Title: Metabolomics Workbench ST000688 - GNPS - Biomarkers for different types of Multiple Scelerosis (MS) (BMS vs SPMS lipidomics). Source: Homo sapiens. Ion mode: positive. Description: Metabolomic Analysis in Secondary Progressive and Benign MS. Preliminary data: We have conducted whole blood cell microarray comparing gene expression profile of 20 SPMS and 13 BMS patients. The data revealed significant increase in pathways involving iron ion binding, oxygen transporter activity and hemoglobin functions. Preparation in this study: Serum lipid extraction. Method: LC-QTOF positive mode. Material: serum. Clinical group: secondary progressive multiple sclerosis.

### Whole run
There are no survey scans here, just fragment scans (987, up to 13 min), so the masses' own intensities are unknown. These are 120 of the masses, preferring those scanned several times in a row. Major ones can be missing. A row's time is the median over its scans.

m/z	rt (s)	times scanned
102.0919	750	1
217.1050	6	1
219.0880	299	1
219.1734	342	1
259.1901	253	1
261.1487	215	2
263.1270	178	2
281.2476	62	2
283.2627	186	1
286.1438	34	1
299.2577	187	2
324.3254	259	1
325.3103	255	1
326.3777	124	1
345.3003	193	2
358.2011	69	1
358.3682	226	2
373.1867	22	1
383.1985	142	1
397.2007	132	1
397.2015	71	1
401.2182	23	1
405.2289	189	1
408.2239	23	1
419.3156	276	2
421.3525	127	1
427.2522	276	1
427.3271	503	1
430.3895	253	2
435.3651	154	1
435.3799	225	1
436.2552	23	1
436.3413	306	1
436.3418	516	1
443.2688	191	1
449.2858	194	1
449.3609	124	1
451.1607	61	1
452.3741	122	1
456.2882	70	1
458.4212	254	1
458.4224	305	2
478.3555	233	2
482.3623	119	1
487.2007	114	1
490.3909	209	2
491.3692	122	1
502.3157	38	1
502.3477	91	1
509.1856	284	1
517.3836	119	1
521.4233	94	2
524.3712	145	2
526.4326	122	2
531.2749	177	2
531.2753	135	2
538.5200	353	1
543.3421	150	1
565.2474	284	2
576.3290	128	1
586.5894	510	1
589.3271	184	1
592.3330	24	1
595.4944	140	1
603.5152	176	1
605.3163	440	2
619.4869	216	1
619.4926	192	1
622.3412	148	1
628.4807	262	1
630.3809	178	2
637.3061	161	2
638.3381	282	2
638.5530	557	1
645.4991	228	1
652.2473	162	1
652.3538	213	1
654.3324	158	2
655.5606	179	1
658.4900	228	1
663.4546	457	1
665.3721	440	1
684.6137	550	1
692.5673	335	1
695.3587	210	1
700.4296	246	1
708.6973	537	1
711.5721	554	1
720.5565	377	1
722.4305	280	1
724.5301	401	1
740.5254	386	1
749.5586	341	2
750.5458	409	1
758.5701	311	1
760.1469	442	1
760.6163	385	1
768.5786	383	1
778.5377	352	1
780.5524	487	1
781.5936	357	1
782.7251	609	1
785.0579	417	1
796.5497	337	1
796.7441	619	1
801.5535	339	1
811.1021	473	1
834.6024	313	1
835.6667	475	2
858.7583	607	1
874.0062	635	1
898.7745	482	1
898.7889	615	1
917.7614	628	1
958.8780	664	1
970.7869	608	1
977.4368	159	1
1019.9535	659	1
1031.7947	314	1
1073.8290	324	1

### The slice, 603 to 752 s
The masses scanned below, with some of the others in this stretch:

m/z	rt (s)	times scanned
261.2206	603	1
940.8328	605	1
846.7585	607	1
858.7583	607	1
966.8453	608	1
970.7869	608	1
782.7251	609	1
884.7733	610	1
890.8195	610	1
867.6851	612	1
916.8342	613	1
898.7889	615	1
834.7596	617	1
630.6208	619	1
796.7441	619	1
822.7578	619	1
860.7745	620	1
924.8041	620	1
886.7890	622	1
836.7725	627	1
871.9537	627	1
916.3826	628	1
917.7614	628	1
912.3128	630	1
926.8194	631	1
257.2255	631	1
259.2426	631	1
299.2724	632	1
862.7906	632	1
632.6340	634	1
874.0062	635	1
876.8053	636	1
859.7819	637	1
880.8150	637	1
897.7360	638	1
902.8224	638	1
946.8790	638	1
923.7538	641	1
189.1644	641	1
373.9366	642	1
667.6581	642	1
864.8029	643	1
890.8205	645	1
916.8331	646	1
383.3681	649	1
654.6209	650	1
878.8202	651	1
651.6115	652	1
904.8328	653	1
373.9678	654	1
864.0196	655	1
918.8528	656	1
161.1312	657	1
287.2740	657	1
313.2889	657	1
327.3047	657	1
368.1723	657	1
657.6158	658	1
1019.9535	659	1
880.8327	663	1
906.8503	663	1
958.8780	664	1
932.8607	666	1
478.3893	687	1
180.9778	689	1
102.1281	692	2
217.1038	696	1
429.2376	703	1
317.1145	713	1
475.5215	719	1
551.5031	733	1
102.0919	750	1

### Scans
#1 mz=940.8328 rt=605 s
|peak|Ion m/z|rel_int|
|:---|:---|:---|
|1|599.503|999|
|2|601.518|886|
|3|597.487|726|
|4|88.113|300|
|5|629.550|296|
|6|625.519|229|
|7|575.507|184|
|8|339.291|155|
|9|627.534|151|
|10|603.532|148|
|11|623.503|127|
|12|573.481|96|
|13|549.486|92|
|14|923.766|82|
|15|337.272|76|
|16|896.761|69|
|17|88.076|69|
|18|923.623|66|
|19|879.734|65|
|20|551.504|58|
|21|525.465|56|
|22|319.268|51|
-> The ion is C60H110NO6+. Class: Glycerolipids.
Peaks:
- 896.761: C57H102NO6+
- 629.550: C41H73O4+
- 627.534: C41H71O4+
- 625.519: C41H69O4+
- 603.532: C39H71O4+
- 601.518: C39H69O4+
- 599.503: C39H67O4+
- 597.487: C39H65O4+
- 551.504: C35H67O4+
- 549.486: C35H65O4+
- 525.465: C36H61O2+
- 337.272: C21H37O3+

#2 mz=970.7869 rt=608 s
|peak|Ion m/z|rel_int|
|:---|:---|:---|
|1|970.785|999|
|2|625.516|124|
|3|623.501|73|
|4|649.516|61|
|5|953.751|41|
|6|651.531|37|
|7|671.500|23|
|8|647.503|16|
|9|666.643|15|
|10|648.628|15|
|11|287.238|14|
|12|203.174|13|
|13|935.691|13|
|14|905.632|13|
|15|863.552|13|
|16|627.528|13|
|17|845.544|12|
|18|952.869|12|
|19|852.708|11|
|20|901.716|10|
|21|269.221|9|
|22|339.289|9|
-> Lipid: TG 60:11 (C63H100O6, [M+NH4]+).
Peaks:
- 970.785: precursor
- 953.751: C63H101O6+
- 852.708: C54H94NO6+
- 671.500: C45H67O4+
- 666.643: C42H84NO4+
- 651.531: C43H71O4+
- 649.516: C43H69O4+
- 648.628: C42H82NO3+
- 647.503: C43H67O4+
- 627.528: C41H71O4+
- 625.516: C41H69O4+
- 623.501: C41H67O4+
- 339.289: C21H39O3+
- 287.238: C20H31O+

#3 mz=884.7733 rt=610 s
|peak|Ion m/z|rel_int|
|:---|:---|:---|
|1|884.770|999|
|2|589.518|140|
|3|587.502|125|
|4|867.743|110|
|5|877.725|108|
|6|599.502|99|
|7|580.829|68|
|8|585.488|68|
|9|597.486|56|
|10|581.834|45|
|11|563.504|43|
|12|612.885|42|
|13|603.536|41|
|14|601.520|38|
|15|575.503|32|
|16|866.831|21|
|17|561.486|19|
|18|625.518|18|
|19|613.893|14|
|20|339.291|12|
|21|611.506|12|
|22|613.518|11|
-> Level 3: TG 53:5 | C56H98O6 | [M+NH4]+. Only the total of carbons and double bonds is known.
Peaks:
- 884.770: precursor
- 867.743: C56H99O6+
- 625.518: C41H69O4+
- 613.518: C40H69O4+
- 611.506: C40H67O4+
- 603.536: C39H71O4+
- 601.520: C39H69O4+
- 599.502: C39H67O4+
- 597.486: C39H65O4+
- 589.518: C38H69O4+
- 587.502: C38H67O4+
- 585.488: C38H65O4+
- 575.503: C37H67O4+
- 563.504: C36H67O4+
- 561.486: C36H65O4+

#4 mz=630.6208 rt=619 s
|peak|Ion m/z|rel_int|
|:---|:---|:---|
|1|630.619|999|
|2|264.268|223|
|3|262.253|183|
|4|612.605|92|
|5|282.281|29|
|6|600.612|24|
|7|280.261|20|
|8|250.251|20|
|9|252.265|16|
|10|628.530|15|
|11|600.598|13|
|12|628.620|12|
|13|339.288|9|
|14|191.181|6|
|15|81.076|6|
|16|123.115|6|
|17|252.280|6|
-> [M+H-H2O]+ of Cer 42:2;O2, C42H81NO3 (rule-based lipid annotation).
Peaks:
- 630.619: precursor
- 612.605: C42H78NO+
- 280.261: C18H34NO+
- 264.268: C18H34N+
- 262.253: C18H32N+
- 250.251: C17H32N+

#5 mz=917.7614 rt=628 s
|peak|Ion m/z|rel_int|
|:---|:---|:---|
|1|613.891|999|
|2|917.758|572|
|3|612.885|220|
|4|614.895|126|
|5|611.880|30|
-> The ion is C58H102NaO6+. Another ion of the same compound would help confirm this. Much of the strong signal is not assigned to this ion.

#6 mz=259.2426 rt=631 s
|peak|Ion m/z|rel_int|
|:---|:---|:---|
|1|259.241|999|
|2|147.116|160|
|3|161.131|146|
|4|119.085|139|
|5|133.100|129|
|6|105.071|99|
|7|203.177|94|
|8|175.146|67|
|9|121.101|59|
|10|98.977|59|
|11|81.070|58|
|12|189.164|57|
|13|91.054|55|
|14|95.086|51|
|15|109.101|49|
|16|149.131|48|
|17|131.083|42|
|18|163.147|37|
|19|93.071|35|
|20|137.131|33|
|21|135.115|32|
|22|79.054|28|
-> The ion is C19H31+.
Peaks:
- 259.241: precursor
- 189.164: C14H21+
- 163.147: C12H19+
- 147.116: C11H15+
- 133.100: C10H13+
- 121.101: C9H13+
- 119.085: C9H11+
- 109.101: C8H13+
- 105.071: C8H9+
- 95.086: C7H11+
- 93.071: C7H9+
- 91.054: C7H7+
- 81.070: C6H9+
- 79.054: C6H7+

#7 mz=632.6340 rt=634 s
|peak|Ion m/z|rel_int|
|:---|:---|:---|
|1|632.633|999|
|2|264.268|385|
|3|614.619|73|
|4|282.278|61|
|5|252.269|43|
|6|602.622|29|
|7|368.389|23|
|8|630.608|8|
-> Cer 18:1;O2/24:0, C42H83NO3, [M+H-H2O]+; ceramide by its class-specific fragments.
Peaks:
- 632.633: precursor
- 614.619: C42H80NO+
- 602.622: C41H80NO+
- 368.389: C24H50NO+
- 282.278: C18H36NO+
- 264.268: C18H34N+
- 252.269: C17H34N+

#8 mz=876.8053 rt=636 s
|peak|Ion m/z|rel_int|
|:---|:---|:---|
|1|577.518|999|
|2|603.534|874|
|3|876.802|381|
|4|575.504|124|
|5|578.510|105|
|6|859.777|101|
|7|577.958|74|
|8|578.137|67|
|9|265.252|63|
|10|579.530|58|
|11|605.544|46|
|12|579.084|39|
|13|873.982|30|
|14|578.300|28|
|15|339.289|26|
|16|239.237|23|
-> Lipid: TG 52:2 (C55H102O6, [M+NH4]+).
Peaks:
- 876.802: precursor
- 859.777: C55H103O6+
- 603.534: C39H71O4+
- 579.530: C37H71O4+
- 578.510: C36H68NO4+
- 577.518: C37H69O4+
- 575.504: C37H67O4+
- 265.252: C18H33O+

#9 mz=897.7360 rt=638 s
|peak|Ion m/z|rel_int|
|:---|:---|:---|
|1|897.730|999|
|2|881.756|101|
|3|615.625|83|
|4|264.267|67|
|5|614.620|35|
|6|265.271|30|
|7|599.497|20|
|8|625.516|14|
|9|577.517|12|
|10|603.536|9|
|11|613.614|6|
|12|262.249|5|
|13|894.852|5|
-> Elutes with scan 8, and the two masses fit one molecule, C55H102O6, as [M+NH4]+ there and [M+K]+ here. That would make the ion C55H102KO6+.

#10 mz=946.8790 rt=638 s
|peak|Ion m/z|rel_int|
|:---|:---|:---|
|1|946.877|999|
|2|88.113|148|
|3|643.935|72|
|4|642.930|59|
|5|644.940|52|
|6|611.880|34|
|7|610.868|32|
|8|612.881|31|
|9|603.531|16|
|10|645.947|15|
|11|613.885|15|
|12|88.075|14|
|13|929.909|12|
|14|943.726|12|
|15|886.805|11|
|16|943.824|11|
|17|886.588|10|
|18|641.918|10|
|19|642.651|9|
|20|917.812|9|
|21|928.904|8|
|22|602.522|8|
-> Ion formula probably C60H116NO6+. This scan alone may not settle the call.

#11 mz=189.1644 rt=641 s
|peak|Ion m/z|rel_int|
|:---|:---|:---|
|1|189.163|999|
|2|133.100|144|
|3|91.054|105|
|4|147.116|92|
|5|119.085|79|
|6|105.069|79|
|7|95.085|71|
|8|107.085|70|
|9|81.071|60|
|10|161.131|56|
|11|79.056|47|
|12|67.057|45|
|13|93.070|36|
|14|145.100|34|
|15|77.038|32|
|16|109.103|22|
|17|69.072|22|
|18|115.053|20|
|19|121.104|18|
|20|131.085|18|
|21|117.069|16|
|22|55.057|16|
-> The ion is C14H21+.
Peaks:
- 189.163: precursor
- 161.131: C12H17+
- 147.116: C11H15+
- 145.100: C11H13+
- 133.100: C10H13+
- 131.085: C10H11+
- 119.085: C9H11+
- 117.069: C9H9+
- 107.085: C8H11+
- 105.069: C8H9+
- 95.085: C7H11+
- 93.070: C7H9+
- 91.054: C7H7+
- 77.038: C6H5+

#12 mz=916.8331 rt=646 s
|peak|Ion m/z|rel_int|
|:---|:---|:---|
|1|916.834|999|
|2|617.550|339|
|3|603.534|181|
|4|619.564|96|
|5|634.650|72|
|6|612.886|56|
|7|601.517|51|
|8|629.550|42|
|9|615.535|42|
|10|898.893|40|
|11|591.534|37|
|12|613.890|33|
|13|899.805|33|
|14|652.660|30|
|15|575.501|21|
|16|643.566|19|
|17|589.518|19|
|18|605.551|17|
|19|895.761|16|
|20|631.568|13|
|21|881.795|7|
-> The ion is C58H110NO6+. Class: Glycerolipids.
Peaks:
- 916.834: precursor
- 899.805: C58H107O6+
- 652.660: C42H86NO3+
- 643.566: C42H75O4+
- 634.650: C42H84NO2+
- 629.550: C41H73O4+
- 619.564: C40H75O4+
- 617.550: C40H73O4+
- 615.535: C40H71O4+
- 605.551: C39H73O4+
- 603.534: C39H71O4+
- 601.517: C39H69O4+
- 591.534: C38H71O4+
- 589.518: C38H69O4+
- 575.501: C37H67O4+

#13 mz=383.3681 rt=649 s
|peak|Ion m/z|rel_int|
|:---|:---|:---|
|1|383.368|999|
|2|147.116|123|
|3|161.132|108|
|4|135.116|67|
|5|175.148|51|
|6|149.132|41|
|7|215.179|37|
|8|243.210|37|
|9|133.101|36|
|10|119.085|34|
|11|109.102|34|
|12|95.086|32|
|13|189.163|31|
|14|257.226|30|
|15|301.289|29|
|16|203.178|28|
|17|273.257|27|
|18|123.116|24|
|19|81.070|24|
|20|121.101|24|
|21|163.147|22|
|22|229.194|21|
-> The ion is C28H47+.
Peaks:
- 383.368: precursor
- 301.289: C22H37+
- 273.257: C20H33+
- 257.226: C19H29+
- 243.210: C18H27+
- 229.194: C17H25+
- 215.179: C16H23+
- 203.178: C15H23+
- 189.163: C14H21+
- 175.148: C13H19+
- 163.147: C12H19+
- 161.132: C12H17+
- 149.132: C11H17+
- 147.116: C11H15+
- 135.116: C10H15+
- 133.101: C10H13+
- 123.116: C9H15+
- 121.101: C9H13+
- 119.085: C9H11+
- 109.102: C8H13+
- 95.086: C7H11+
- 81.070: C6H9+

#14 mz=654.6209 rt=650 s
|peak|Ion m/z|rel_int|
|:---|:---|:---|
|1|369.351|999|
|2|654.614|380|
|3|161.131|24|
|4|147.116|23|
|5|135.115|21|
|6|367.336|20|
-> [M+NH4]+ of CE 17:1, C44H76O2 (rule-based lipid annotation). The chain is known only by its carbons and double bonds.
Peaks:
- 654.614: precursor
- 369.351: C27H45+

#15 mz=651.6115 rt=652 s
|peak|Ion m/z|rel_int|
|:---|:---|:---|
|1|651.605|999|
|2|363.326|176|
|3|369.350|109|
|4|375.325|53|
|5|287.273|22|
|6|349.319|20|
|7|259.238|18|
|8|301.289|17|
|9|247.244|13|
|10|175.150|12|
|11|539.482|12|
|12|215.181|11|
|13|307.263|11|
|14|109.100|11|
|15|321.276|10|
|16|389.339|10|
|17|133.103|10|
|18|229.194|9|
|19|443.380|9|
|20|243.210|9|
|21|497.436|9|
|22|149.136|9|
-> A weak lead: CE 18:1, C45H78O2, [M+H]+.
Peaks:
- 651.605: precursor
- 539.482: C37H63O2+
- 497.436: C34H57O2+
- 389.339: C26H45O2+
- 375.325: C25H43O2+
- 369.350: C27H45+
- 363.326: C24H43O2+
- 321.276: C21H37O2+
- 307.263: C20H35O2+
- 301.289: C22H37+
- 287.273: C21H35+
- 243.210: C18H27+
- 229.194: C17H25+
- 215.181: C16H23+
- 109.100: C8H13+

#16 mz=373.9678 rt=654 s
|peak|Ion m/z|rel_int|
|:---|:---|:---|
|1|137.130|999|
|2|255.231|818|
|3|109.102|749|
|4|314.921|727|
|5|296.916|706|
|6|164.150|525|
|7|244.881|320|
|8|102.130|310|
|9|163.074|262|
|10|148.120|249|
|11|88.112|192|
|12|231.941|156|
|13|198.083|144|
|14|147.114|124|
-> Small ions: 109.102 C8H13+, 88.112 C5H14N+.

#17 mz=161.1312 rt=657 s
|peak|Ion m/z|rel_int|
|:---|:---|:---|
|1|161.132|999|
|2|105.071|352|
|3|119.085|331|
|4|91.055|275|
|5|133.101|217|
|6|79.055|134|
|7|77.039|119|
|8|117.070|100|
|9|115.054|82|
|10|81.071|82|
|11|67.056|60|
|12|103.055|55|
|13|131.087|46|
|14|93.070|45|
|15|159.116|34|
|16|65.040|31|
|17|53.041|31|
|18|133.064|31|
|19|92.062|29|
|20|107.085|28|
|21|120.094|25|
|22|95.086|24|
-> Ion formula probably C12H17+.
Peaks:
- 161.132: precursor
- 133.101: C10H13+
- 119.085: C9H11+
- 117.070: C9H9+
- 107.085: C8H11+
- 105.071: C8H9+
- 103.055: C8H7+
- 95.086: C7H11+
- 93.070: C7H9+
- 91.055: C7H7+
- 81.071: C6H9+
- 79.055: C6H7+
- 77.039: C6H5+

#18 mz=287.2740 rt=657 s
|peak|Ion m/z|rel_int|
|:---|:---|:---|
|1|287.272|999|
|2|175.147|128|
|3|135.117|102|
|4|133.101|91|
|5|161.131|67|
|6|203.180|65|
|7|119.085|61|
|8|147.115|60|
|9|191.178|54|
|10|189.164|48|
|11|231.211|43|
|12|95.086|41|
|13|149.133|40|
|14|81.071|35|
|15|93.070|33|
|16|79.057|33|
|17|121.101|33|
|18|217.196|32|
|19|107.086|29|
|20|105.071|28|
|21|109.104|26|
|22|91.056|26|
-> The ion is C21H35+.
Peaks:
- 287.272: precursor
- 231.211: C17H27+
- 217.196: C16H25+
- 203.180: C15H23+
- 191.178: C14H23+
- 189.164: C14H21+
- 175.147: C13H19+
- 161.131: C12H17+
- 149.133: C11H17+
- 147.115: C11H15+
- 135.117: C10H15+
- 133.101: C10H13+
- 121.101: C9H13+
- 119.085: C9H11+
- 107.086: C8H11+
- 105.071: C8H9+
- 95.086: C7H11+
- 93.070: C7H9+
- 81.071: C6H9+

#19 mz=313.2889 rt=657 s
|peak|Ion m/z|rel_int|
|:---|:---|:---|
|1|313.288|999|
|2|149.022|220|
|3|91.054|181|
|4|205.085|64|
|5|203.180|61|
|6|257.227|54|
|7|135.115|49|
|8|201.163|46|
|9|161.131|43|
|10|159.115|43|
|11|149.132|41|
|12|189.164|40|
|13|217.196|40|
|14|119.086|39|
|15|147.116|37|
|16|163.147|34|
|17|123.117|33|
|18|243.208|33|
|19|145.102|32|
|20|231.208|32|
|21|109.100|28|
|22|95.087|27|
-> Mass differences fit C4H8 to 257.227. Small ions: 149.132 C11H17+, 147.116 C11H15+, 145.102 C11H13+, 123.117 C9H15+, 119.086 C9H11+, 91.054 C7H7+. Possible markers: 91.054 (benzyl or tropylium).

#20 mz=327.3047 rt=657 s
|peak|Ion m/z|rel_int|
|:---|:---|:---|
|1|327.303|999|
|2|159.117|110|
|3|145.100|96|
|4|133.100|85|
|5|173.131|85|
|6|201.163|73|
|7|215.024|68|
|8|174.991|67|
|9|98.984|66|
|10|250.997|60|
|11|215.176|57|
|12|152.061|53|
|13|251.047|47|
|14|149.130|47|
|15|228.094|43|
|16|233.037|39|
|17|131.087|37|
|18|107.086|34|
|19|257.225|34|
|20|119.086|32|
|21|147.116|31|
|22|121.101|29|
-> Small ions: 159.117 C12H15+, 121.101 C9H13+, 119.086 C9H11+, 107.086 C8H11+. Tentative formulas, best first: C24H39+ 0.43.

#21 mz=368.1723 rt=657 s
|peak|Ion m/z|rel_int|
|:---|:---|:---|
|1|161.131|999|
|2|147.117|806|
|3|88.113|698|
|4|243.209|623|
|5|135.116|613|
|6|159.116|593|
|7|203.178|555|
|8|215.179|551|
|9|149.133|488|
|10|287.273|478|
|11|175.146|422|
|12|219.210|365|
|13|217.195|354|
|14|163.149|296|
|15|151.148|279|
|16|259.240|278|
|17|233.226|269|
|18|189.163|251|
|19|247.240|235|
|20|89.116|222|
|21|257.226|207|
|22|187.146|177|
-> Small ions: 163.149 C12H19+, 151.148 C11H19+, 149.133 C11H17+, 147.117 C11H15+, 135.116 C10H15+, 88.113 C5H14N+. Tentative formulas, best first: C18H26NO7+ 0.40.

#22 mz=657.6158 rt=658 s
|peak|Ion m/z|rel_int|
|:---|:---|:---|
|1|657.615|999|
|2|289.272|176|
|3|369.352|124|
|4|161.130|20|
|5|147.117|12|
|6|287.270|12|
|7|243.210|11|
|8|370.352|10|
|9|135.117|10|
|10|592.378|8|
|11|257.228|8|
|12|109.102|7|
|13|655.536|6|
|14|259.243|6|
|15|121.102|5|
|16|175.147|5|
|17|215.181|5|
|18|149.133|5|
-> Small ions: 147.117 C11H15+, 135.117 C10H15+. Tentative formulas, best first: C44H81O3+ 0.35.

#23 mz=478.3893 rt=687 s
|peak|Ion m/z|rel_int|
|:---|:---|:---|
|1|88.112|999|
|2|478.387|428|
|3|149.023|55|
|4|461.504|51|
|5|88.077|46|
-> Ion formula probably C29H52NO4+. Class: Steroids and steroid derivatives.
Peaks:
- 478.387: precursor
- 149.023: C8H5O3+
- 88.112: C5H14N+

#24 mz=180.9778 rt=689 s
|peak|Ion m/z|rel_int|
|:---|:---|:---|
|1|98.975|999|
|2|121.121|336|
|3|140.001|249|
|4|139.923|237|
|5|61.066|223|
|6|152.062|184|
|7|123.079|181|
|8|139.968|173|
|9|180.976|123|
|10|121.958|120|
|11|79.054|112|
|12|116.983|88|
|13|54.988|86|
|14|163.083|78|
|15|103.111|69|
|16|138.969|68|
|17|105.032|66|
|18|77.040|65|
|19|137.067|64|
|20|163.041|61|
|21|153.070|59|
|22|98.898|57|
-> No confident match or formula.

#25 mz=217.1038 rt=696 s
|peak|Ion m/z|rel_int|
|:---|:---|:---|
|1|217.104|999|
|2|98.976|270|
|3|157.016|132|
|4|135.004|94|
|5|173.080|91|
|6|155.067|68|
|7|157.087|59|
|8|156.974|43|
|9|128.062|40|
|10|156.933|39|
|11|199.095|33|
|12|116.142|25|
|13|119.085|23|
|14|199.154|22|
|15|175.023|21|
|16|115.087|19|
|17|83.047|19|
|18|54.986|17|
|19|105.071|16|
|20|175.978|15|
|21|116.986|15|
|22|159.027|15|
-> Small ions: 119.085 C9H11+.

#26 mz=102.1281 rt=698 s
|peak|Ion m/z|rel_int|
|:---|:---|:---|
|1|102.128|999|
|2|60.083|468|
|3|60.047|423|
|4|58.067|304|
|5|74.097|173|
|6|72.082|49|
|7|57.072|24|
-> Ion formula probably C6H16N+. Much of the strong signal is not assigned to this ion.

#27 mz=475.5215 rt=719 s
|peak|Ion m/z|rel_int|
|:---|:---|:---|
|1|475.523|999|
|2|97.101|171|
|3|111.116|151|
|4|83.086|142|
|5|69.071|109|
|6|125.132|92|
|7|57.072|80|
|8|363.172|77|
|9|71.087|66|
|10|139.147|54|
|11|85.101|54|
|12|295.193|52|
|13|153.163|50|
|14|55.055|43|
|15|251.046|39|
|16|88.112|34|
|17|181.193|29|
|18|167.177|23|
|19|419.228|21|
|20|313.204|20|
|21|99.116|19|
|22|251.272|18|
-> Small ions: 153.163 C11H21+, 139.147 C10H19+, 125.132 C9H17+, 111.116 C8H15+, 99.116 C7H15+, 97.101 C7H13+, 88.112 C5H14N+, 85.101 C6H13+, 83.086 C6H11+, 69.071 C5H9+, 55.055 C4H7+.

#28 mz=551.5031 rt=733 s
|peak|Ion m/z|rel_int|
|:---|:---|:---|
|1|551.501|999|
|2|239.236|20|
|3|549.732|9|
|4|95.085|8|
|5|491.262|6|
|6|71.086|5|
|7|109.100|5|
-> Ion formula probably C35H67O4+. Class: Glycerolipids.
Peaks:
- 551.501: precursor
- 239.236: C16H31O+
- 109.100: C8H13+
- 95.085: C7H11+
- 71.086: C5H11+

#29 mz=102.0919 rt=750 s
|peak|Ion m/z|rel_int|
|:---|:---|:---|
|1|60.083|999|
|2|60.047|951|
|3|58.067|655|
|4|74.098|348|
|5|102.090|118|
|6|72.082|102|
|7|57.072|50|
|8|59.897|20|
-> Ion formula probably C5H12NO+. Much of the strong signal is not assigned to this ion.

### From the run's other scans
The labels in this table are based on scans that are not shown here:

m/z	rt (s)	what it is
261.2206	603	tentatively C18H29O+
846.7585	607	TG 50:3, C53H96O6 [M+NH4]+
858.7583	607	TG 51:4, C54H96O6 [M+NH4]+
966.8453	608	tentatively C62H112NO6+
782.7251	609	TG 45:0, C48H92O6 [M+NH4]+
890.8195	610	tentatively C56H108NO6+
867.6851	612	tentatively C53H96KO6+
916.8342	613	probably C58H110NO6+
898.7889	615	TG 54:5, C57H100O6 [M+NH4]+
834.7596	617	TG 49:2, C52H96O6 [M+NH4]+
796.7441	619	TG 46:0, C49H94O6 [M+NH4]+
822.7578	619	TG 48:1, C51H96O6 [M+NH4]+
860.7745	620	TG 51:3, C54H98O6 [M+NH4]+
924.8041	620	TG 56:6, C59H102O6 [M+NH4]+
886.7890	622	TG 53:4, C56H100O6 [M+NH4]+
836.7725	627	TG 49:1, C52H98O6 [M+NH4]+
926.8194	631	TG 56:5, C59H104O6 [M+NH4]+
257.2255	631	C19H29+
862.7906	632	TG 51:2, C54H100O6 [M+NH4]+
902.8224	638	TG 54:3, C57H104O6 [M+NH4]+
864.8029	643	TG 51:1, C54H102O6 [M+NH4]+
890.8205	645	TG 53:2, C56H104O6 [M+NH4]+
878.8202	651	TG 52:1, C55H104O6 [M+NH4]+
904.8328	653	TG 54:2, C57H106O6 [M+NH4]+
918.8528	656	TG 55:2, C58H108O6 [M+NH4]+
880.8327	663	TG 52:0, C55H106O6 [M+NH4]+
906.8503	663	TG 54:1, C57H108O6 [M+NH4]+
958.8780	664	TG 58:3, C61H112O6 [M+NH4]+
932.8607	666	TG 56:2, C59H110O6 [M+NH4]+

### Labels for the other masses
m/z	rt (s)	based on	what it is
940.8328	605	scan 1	C60H110NO6+
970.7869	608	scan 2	TG 60:11, C63H100O6 [M+NH4]+
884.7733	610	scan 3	TG 53:5, C56H98O6 [M+NH4]+
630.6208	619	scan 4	Cer 42:2;O2, C42H81NO3 [M+H-H2O]+
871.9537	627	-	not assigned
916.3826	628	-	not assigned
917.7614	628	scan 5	probably C58H102NaO6+ (the spectrum may be mixed)
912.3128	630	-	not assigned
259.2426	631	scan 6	C19H31+
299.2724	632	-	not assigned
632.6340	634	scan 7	Cer 18:1;O2/24:0, C42H83NO3 [M+H-H2O]+
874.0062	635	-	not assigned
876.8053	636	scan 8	TG 52:2, C55H102O6 [M+NH4]+
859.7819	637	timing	probably [M+H]+ of the molecule that gives 876.8053 (TG 52:2)
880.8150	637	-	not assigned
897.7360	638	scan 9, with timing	probably [M+K]+ of the molecule that gives 876.8053 (TG 52:2)
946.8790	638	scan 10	tentatively C60H116NO6+
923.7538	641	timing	probably [M+K]+ of the molecule that gives 902.8224 (TG 54:3)
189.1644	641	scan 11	C14H21+
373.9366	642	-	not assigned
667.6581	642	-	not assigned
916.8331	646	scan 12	C58H110NO6+
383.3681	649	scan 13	C28H47+
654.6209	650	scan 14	CE 17:1, C44H76O2 [M+NH4]+
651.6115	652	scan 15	tentatively CE 18:1, C45H78O2 [M+H]+
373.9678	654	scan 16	not assigned
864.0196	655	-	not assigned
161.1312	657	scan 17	tentatively C12H17+
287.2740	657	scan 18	C21H35+
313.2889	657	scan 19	not assigned
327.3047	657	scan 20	not assigned
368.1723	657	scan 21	not assigned
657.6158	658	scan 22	not assigned
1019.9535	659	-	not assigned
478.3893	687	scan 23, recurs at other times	tentatively C29H52NO4+ (perhaps background, or a peak's tail)
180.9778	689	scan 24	not assigned
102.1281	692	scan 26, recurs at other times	tentatively C6H16N+ (the spectrum may be mixed) (perhaps background, or a peak's tail)
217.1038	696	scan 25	not assigned
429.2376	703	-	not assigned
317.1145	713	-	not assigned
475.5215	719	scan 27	not assigned
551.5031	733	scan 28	tentatively C35H67O4+
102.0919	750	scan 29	tentatively C5H12NO+ (the spectrum may be mixed)

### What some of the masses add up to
- At 636 s, 3 masses probably come from one molecule, TG 52:2 (C55H102O6): 876.8053 [M+NH4]+, 859.7819 [M+H]+ and 897.7360 [M+K]+.
- At 638 s, 2 masses probably come from one molecule, TG 54:3 (C57H104O6): 902.8224 [M+NH4]+ and 923.7538 [M+K]+.